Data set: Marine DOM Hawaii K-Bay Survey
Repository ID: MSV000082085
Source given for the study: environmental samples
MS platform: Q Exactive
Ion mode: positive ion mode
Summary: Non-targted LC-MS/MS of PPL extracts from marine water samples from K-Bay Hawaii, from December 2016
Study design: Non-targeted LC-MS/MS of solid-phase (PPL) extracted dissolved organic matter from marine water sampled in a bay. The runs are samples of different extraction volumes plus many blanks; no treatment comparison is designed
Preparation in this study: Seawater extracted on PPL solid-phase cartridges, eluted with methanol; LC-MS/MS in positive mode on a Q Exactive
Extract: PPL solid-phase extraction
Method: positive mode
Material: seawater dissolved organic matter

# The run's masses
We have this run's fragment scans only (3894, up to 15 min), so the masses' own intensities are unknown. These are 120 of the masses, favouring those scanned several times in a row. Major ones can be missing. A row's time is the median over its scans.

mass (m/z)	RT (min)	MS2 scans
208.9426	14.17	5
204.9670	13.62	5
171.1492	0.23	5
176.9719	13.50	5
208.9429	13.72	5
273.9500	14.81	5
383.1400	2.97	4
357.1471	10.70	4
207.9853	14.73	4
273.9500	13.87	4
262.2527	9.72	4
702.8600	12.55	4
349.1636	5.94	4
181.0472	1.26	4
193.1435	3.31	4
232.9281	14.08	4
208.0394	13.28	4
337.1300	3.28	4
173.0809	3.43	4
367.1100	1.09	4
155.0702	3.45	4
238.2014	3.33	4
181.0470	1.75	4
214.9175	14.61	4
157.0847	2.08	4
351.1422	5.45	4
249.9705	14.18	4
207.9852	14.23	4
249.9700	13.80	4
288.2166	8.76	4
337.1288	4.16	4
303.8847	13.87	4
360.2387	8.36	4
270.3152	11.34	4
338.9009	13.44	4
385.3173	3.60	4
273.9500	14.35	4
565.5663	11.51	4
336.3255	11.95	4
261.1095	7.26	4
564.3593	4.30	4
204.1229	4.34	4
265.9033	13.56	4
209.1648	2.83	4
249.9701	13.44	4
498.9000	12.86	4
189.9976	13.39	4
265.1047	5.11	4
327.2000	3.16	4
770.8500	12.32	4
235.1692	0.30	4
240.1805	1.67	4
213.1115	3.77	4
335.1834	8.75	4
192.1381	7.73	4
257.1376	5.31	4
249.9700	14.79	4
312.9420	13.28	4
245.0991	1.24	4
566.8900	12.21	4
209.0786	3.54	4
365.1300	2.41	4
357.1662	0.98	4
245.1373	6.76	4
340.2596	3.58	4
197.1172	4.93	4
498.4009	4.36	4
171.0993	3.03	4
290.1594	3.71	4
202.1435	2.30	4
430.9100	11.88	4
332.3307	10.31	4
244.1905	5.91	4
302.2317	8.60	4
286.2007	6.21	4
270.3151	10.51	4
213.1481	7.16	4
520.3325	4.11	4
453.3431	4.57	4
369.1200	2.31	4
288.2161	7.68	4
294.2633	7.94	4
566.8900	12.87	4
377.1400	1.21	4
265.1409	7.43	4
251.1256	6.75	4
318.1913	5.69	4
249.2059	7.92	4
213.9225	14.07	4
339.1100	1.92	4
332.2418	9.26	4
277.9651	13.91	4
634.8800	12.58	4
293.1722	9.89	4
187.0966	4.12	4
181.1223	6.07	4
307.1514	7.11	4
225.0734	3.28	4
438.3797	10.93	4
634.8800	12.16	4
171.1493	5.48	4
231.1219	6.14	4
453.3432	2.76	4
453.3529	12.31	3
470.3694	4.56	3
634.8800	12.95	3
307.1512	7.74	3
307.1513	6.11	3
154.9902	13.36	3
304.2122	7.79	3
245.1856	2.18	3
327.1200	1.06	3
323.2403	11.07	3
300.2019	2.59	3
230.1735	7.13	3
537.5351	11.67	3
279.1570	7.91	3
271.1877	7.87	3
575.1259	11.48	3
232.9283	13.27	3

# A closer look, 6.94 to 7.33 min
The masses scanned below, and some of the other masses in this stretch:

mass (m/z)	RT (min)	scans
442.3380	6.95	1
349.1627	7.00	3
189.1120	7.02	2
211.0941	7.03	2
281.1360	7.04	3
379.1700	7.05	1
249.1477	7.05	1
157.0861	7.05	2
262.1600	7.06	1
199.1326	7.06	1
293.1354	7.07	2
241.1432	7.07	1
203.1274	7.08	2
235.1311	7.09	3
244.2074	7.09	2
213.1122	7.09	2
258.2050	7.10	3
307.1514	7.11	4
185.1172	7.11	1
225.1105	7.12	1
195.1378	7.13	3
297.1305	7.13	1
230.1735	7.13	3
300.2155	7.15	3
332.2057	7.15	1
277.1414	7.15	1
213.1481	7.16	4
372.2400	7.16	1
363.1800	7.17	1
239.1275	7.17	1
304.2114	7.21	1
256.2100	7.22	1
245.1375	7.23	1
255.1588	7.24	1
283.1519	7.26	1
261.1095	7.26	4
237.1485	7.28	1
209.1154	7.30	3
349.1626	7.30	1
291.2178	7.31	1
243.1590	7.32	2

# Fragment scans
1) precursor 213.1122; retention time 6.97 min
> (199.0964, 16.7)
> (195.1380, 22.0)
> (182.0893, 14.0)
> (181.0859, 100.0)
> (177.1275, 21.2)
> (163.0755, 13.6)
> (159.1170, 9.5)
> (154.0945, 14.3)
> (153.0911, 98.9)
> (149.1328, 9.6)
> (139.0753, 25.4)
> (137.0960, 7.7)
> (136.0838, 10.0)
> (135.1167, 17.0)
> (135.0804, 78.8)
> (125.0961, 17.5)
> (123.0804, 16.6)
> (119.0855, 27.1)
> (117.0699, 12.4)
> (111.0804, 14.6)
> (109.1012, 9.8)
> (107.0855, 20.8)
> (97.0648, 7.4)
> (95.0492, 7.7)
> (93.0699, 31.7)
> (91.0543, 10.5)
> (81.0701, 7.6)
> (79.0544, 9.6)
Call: The ion is C11H17O4+. Estimated probability 1.00.

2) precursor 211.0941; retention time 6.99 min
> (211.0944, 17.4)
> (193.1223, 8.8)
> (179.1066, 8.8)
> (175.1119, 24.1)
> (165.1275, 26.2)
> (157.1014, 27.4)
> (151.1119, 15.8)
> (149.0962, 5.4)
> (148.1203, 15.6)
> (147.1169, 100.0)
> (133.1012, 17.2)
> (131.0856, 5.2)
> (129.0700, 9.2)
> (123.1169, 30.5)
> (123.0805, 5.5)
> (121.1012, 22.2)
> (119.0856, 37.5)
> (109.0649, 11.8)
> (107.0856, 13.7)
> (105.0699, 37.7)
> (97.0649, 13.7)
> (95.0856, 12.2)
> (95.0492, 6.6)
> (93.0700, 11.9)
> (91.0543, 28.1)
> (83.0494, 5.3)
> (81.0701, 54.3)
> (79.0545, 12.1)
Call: Assigned ions: 119.0856 C9H11+, 105.0699 C8H9+, 81.0701 C6H9+. Tentative composition C9H16NaO4+. Estimated probability 0.89.

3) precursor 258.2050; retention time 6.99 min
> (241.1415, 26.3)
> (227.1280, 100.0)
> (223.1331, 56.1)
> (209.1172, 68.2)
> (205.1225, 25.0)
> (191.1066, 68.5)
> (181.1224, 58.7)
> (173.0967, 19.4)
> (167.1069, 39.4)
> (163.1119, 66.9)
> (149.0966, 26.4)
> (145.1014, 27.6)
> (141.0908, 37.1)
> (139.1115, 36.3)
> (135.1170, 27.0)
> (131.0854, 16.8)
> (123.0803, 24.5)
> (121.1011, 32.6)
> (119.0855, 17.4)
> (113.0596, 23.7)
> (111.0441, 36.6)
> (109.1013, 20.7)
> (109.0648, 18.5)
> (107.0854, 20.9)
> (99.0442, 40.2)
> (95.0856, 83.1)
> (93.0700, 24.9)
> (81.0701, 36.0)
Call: Peaks explained: 181.1224 C11H17O2+, 163.1119 C11H15O+, 95.0856 C7H11+. Tentative composition C14H28NO3+. Estimated probability 0.72.

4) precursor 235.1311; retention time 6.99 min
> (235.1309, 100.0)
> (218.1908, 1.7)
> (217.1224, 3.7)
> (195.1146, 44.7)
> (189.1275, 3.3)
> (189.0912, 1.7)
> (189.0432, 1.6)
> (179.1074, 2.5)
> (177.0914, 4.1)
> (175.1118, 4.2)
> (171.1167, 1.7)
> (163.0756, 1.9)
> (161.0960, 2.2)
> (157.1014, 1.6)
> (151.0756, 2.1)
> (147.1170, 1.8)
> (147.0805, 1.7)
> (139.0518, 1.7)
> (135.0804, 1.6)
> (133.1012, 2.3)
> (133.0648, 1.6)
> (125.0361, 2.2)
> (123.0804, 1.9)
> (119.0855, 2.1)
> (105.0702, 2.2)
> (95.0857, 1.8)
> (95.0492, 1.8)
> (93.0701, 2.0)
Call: The ion is C12H20NaO3+. Another ion of the same compound would help confirm this.

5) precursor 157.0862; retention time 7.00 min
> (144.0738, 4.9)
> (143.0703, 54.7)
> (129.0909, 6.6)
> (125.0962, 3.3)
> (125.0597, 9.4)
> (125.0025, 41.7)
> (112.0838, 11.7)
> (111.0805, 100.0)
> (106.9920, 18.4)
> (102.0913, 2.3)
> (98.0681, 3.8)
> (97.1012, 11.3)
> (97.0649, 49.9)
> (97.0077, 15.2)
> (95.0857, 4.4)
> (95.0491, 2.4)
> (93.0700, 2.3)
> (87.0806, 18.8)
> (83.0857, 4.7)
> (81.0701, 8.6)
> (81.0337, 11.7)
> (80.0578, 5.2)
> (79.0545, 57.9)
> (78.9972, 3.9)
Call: The ion is C8H13O3+. Possibly formed in the source. Estimated probability 1.00.

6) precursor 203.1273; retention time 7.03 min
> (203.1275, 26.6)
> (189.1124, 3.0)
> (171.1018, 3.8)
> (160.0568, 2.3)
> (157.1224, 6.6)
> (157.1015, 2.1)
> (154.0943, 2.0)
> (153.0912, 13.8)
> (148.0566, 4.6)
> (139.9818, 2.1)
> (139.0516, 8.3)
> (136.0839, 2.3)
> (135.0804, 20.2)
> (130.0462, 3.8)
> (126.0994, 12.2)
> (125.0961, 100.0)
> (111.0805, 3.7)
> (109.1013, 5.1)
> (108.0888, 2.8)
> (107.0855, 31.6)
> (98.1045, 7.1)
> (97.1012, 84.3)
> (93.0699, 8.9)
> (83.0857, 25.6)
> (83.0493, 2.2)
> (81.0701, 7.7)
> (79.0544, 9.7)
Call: Peaks explained: 125.0961 C8H13O+, 107.0855 C8H11+, 97.1012 C7H13+. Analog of Azelaic acid (O=C(O)CCCCCCCC(=O)O); mass difference +14.0157, +CH2. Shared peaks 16, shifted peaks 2. So [M+H]+ of C10H18O4. Reads as one more CH2 (methylated form or homolog). The link is tentative.

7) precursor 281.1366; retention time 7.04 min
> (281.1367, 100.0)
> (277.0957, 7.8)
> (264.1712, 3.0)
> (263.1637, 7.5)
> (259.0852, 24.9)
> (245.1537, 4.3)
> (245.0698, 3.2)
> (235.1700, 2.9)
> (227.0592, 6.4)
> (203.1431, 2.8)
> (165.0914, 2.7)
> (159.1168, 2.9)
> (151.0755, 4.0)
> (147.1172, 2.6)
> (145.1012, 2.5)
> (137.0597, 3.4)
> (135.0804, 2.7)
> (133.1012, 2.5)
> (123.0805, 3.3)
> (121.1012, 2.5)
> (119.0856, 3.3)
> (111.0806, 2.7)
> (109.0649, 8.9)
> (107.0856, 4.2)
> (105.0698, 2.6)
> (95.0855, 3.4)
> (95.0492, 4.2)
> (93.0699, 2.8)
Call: The ion is C13H22NaO5+. Another ion of the same compound would help confirm this.

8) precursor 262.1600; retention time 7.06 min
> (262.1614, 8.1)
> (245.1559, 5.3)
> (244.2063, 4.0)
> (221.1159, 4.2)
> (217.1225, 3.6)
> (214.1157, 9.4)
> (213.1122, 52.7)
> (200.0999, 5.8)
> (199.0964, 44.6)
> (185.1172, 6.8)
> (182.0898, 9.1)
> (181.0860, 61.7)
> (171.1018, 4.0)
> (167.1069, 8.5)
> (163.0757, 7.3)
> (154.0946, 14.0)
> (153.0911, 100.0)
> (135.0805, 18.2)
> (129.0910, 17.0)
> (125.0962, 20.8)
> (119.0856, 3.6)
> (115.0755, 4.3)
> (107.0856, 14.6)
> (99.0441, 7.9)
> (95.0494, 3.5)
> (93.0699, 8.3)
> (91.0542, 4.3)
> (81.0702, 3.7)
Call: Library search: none. Formula: undetermined.

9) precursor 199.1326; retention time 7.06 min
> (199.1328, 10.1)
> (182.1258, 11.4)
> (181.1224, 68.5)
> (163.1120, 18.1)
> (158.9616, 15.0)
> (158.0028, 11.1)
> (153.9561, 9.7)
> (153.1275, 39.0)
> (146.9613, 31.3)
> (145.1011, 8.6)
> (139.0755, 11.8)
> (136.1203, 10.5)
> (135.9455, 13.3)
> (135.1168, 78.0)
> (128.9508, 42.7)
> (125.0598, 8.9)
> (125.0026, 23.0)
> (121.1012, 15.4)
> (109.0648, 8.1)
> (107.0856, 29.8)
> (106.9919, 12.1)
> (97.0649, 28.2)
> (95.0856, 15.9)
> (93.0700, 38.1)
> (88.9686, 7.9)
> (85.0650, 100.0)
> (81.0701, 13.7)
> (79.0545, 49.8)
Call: The ion is C11H19O3+. Estimated probability 1.00.

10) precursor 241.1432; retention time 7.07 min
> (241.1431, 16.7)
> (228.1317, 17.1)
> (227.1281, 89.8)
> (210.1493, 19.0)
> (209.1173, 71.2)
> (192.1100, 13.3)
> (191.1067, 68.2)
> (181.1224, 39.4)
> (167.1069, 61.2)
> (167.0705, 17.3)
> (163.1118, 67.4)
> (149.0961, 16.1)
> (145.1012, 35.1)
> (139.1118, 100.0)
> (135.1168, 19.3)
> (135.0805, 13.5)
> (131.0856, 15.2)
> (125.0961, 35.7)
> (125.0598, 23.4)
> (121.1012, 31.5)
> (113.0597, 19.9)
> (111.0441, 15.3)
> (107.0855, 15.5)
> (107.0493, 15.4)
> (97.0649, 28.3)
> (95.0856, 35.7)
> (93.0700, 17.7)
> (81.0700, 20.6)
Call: The ion is C13H21O4+. Estimated probability 1.00.

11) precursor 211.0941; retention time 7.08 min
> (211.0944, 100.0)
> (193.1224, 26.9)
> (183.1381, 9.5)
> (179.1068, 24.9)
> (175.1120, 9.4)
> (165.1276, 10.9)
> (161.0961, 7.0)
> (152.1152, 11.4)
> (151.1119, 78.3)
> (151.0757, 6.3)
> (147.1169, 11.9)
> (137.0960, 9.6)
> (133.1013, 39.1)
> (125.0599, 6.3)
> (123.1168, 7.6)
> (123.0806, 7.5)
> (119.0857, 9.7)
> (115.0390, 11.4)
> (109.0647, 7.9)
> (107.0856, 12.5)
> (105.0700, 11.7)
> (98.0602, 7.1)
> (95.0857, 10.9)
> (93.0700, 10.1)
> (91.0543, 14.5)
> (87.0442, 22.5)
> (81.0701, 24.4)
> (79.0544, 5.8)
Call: Fragment formulas: 91.0543 C7H7+, 87.0442 C4H7O2+, 81.0701 C6H9+. C9H16NaO4+; most likely C9H16O4 as [M+Na]+. No structure assigned.

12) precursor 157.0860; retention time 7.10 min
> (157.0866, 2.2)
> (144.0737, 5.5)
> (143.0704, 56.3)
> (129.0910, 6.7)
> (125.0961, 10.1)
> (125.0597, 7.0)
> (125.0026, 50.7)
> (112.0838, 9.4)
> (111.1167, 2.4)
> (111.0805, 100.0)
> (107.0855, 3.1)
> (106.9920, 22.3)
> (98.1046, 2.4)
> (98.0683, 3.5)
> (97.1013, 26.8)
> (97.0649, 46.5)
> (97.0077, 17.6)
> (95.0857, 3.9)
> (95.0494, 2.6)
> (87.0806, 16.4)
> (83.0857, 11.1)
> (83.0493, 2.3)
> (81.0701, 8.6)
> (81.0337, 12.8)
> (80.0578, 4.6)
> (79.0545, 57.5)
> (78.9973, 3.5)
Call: Assigned ions: 111.0805 C7H11O+, 79.0545 C6H7+. The ion is C8H13O3+. Possibly formed in the source. Estimated probability 1.00.

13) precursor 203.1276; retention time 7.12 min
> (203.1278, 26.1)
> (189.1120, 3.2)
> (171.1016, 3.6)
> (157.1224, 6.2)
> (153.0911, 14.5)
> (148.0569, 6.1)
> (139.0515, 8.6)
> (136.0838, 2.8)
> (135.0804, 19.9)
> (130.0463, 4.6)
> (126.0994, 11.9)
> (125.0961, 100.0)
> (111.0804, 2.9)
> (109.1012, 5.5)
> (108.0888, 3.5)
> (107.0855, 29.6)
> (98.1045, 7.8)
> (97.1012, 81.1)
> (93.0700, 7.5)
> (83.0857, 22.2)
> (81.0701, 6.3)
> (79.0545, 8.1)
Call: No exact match. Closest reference: Azelaic acid, O=C(O)CCCCCCCC(=O)O ([M+H]+ 189.1121), shifted by +14.0157 (+CH2). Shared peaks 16, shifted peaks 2. Ion C10H19O4+, neutral C10H18O4. Suggests one more CH2 (methylated form or homolog). The formula is firmer than the structure.

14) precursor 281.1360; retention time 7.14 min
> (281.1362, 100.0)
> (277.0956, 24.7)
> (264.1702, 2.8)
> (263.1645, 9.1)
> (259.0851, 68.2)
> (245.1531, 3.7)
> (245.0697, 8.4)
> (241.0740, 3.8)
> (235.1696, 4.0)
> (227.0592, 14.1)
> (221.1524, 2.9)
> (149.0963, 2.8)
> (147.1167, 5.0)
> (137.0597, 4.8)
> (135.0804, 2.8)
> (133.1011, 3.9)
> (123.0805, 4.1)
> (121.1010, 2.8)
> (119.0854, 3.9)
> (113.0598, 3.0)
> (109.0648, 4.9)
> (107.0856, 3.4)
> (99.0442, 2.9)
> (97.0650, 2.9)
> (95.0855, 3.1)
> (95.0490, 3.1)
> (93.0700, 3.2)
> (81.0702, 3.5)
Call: The ion is C13H22NaO5+. Another ion of the same compound would help confirm this.

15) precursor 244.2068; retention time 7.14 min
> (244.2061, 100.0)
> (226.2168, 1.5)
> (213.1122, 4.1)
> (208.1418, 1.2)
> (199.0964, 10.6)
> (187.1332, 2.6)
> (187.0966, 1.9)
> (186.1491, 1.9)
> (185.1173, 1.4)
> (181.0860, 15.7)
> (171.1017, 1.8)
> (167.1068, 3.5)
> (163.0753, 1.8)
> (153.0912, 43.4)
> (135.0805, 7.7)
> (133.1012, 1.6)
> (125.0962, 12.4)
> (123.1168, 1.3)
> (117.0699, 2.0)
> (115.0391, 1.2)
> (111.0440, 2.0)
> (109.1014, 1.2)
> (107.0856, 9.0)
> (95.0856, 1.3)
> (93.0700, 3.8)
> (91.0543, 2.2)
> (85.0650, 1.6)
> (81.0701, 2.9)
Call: Tentative composition C17H26N+. A better scan would help confirm this.

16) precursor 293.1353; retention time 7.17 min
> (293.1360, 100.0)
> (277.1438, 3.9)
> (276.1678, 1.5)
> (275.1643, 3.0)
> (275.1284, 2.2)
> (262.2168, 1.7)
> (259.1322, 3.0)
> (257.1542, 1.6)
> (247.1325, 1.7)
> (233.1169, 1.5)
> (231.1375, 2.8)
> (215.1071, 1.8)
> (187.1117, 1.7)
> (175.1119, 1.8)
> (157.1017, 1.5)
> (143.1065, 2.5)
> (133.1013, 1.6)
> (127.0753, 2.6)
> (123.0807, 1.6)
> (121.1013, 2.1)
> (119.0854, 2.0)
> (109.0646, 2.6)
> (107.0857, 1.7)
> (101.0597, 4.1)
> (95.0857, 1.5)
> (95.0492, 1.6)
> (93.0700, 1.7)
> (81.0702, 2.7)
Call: Tentative composition C14H22NaO5+. Another ion of the same compound would help confirm this. Estimated probability 0.87.

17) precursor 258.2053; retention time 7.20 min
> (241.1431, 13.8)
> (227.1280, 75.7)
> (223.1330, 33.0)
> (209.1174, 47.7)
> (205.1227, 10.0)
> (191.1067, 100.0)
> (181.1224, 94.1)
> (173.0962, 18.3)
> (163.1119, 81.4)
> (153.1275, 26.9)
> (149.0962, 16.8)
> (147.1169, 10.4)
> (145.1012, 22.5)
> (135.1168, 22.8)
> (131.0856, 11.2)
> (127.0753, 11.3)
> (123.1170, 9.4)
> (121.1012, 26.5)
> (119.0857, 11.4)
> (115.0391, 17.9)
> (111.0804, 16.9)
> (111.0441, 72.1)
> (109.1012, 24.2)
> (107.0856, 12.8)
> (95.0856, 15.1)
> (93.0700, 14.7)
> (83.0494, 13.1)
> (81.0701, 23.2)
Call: Assigned ions: 181.1224 C11H17O2+, 163.1119 C11H15O+. Tentative composition C14H28NO3+. Estimated probability 0.72.

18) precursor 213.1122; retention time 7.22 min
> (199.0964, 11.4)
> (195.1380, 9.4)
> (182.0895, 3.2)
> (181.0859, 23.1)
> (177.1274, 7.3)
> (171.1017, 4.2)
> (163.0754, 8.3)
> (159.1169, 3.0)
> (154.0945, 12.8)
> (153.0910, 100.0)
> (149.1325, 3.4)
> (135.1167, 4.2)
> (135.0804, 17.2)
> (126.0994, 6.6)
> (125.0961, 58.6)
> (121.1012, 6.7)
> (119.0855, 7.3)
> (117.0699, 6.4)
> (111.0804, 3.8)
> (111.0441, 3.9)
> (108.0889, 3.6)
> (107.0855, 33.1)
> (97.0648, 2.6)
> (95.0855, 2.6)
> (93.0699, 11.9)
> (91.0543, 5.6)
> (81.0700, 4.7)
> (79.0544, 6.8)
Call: Assigned ions: 153.0910 C9H13O2+, 125.0961 C8H13O+. The ion is C11H17O4+. Possibly formed in the source. Estimated probability 1.00.

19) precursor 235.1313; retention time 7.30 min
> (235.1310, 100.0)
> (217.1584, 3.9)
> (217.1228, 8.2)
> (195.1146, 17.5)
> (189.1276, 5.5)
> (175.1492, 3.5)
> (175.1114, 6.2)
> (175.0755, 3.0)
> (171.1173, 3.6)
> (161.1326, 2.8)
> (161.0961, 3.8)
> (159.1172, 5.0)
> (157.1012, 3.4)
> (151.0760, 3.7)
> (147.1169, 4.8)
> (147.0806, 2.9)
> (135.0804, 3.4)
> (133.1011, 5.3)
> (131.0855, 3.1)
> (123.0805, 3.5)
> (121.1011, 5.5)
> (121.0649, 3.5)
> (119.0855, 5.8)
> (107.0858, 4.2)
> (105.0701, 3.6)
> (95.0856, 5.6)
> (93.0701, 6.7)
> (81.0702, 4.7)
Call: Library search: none. Formula: undetermined. Precursor loses C2H4O2 to 175.1114. Small ions: 133.1011 C10H13+, 121.1011 C9H13+, 119.0855 C9H11+, 95.0856 C7H11+, 93.0701 C7H9+.

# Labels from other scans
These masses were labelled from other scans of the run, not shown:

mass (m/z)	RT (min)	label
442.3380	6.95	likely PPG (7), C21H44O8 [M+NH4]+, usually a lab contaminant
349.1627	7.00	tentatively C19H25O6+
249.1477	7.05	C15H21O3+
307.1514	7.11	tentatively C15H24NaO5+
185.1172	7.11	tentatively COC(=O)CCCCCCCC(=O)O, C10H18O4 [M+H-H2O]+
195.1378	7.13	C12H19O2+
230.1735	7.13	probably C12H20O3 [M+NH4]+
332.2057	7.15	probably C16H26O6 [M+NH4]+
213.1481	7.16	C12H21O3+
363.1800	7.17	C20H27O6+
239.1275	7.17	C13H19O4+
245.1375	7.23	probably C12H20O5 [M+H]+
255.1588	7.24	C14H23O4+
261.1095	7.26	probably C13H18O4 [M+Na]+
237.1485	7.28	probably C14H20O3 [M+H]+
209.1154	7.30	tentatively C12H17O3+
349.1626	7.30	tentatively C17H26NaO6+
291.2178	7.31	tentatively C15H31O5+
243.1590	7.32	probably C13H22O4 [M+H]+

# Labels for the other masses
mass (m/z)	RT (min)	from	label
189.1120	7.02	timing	probably [M+H]+ of the molecule that gives 211.0941 (C9H16O4)
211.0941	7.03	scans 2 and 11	probably C9H16O4 [M+Na]+
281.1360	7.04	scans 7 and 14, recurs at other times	probably C13H22NaO5+ (perhaps background, or a peak's tail)
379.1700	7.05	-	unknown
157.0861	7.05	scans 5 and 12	C8H13O3+
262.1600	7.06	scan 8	unknown
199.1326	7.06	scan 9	C11H19O3+
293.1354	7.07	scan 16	tentatively C14H22NaO5+
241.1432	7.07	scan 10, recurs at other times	C13H21O4+ (perhaps background, or a peak's tail)
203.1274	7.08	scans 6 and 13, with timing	probably [M+H]+ of the molecule that gives 185.1172 (tentatively COC(=O)CCCCCCCC(=O)O)
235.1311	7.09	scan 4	probably C12H20NaO3+
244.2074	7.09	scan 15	tentatively C17H26N+
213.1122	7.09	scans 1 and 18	C11H17O4+
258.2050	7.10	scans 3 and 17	tentatively C14H28NO3+
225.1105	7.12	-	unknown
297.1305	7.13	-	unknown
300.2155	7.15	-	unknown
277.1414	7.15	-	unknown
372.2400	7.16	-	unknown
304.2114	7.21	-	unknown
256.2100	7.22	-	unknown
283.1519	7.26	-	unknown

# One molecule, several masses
- At 7.03 min, 2 masses probably come from one molecule, C9H16O4: 211.0941 [M+Na]+ and 189.1120 [M+H]+.
- At 7.11 min, 2 masses probably come from one molecule, tentatively COC(=O)CCCCCCCC(=O)O (C10H18O4): 185.1172 [M+H-H2O]+ and 203.1274 [M+H]+.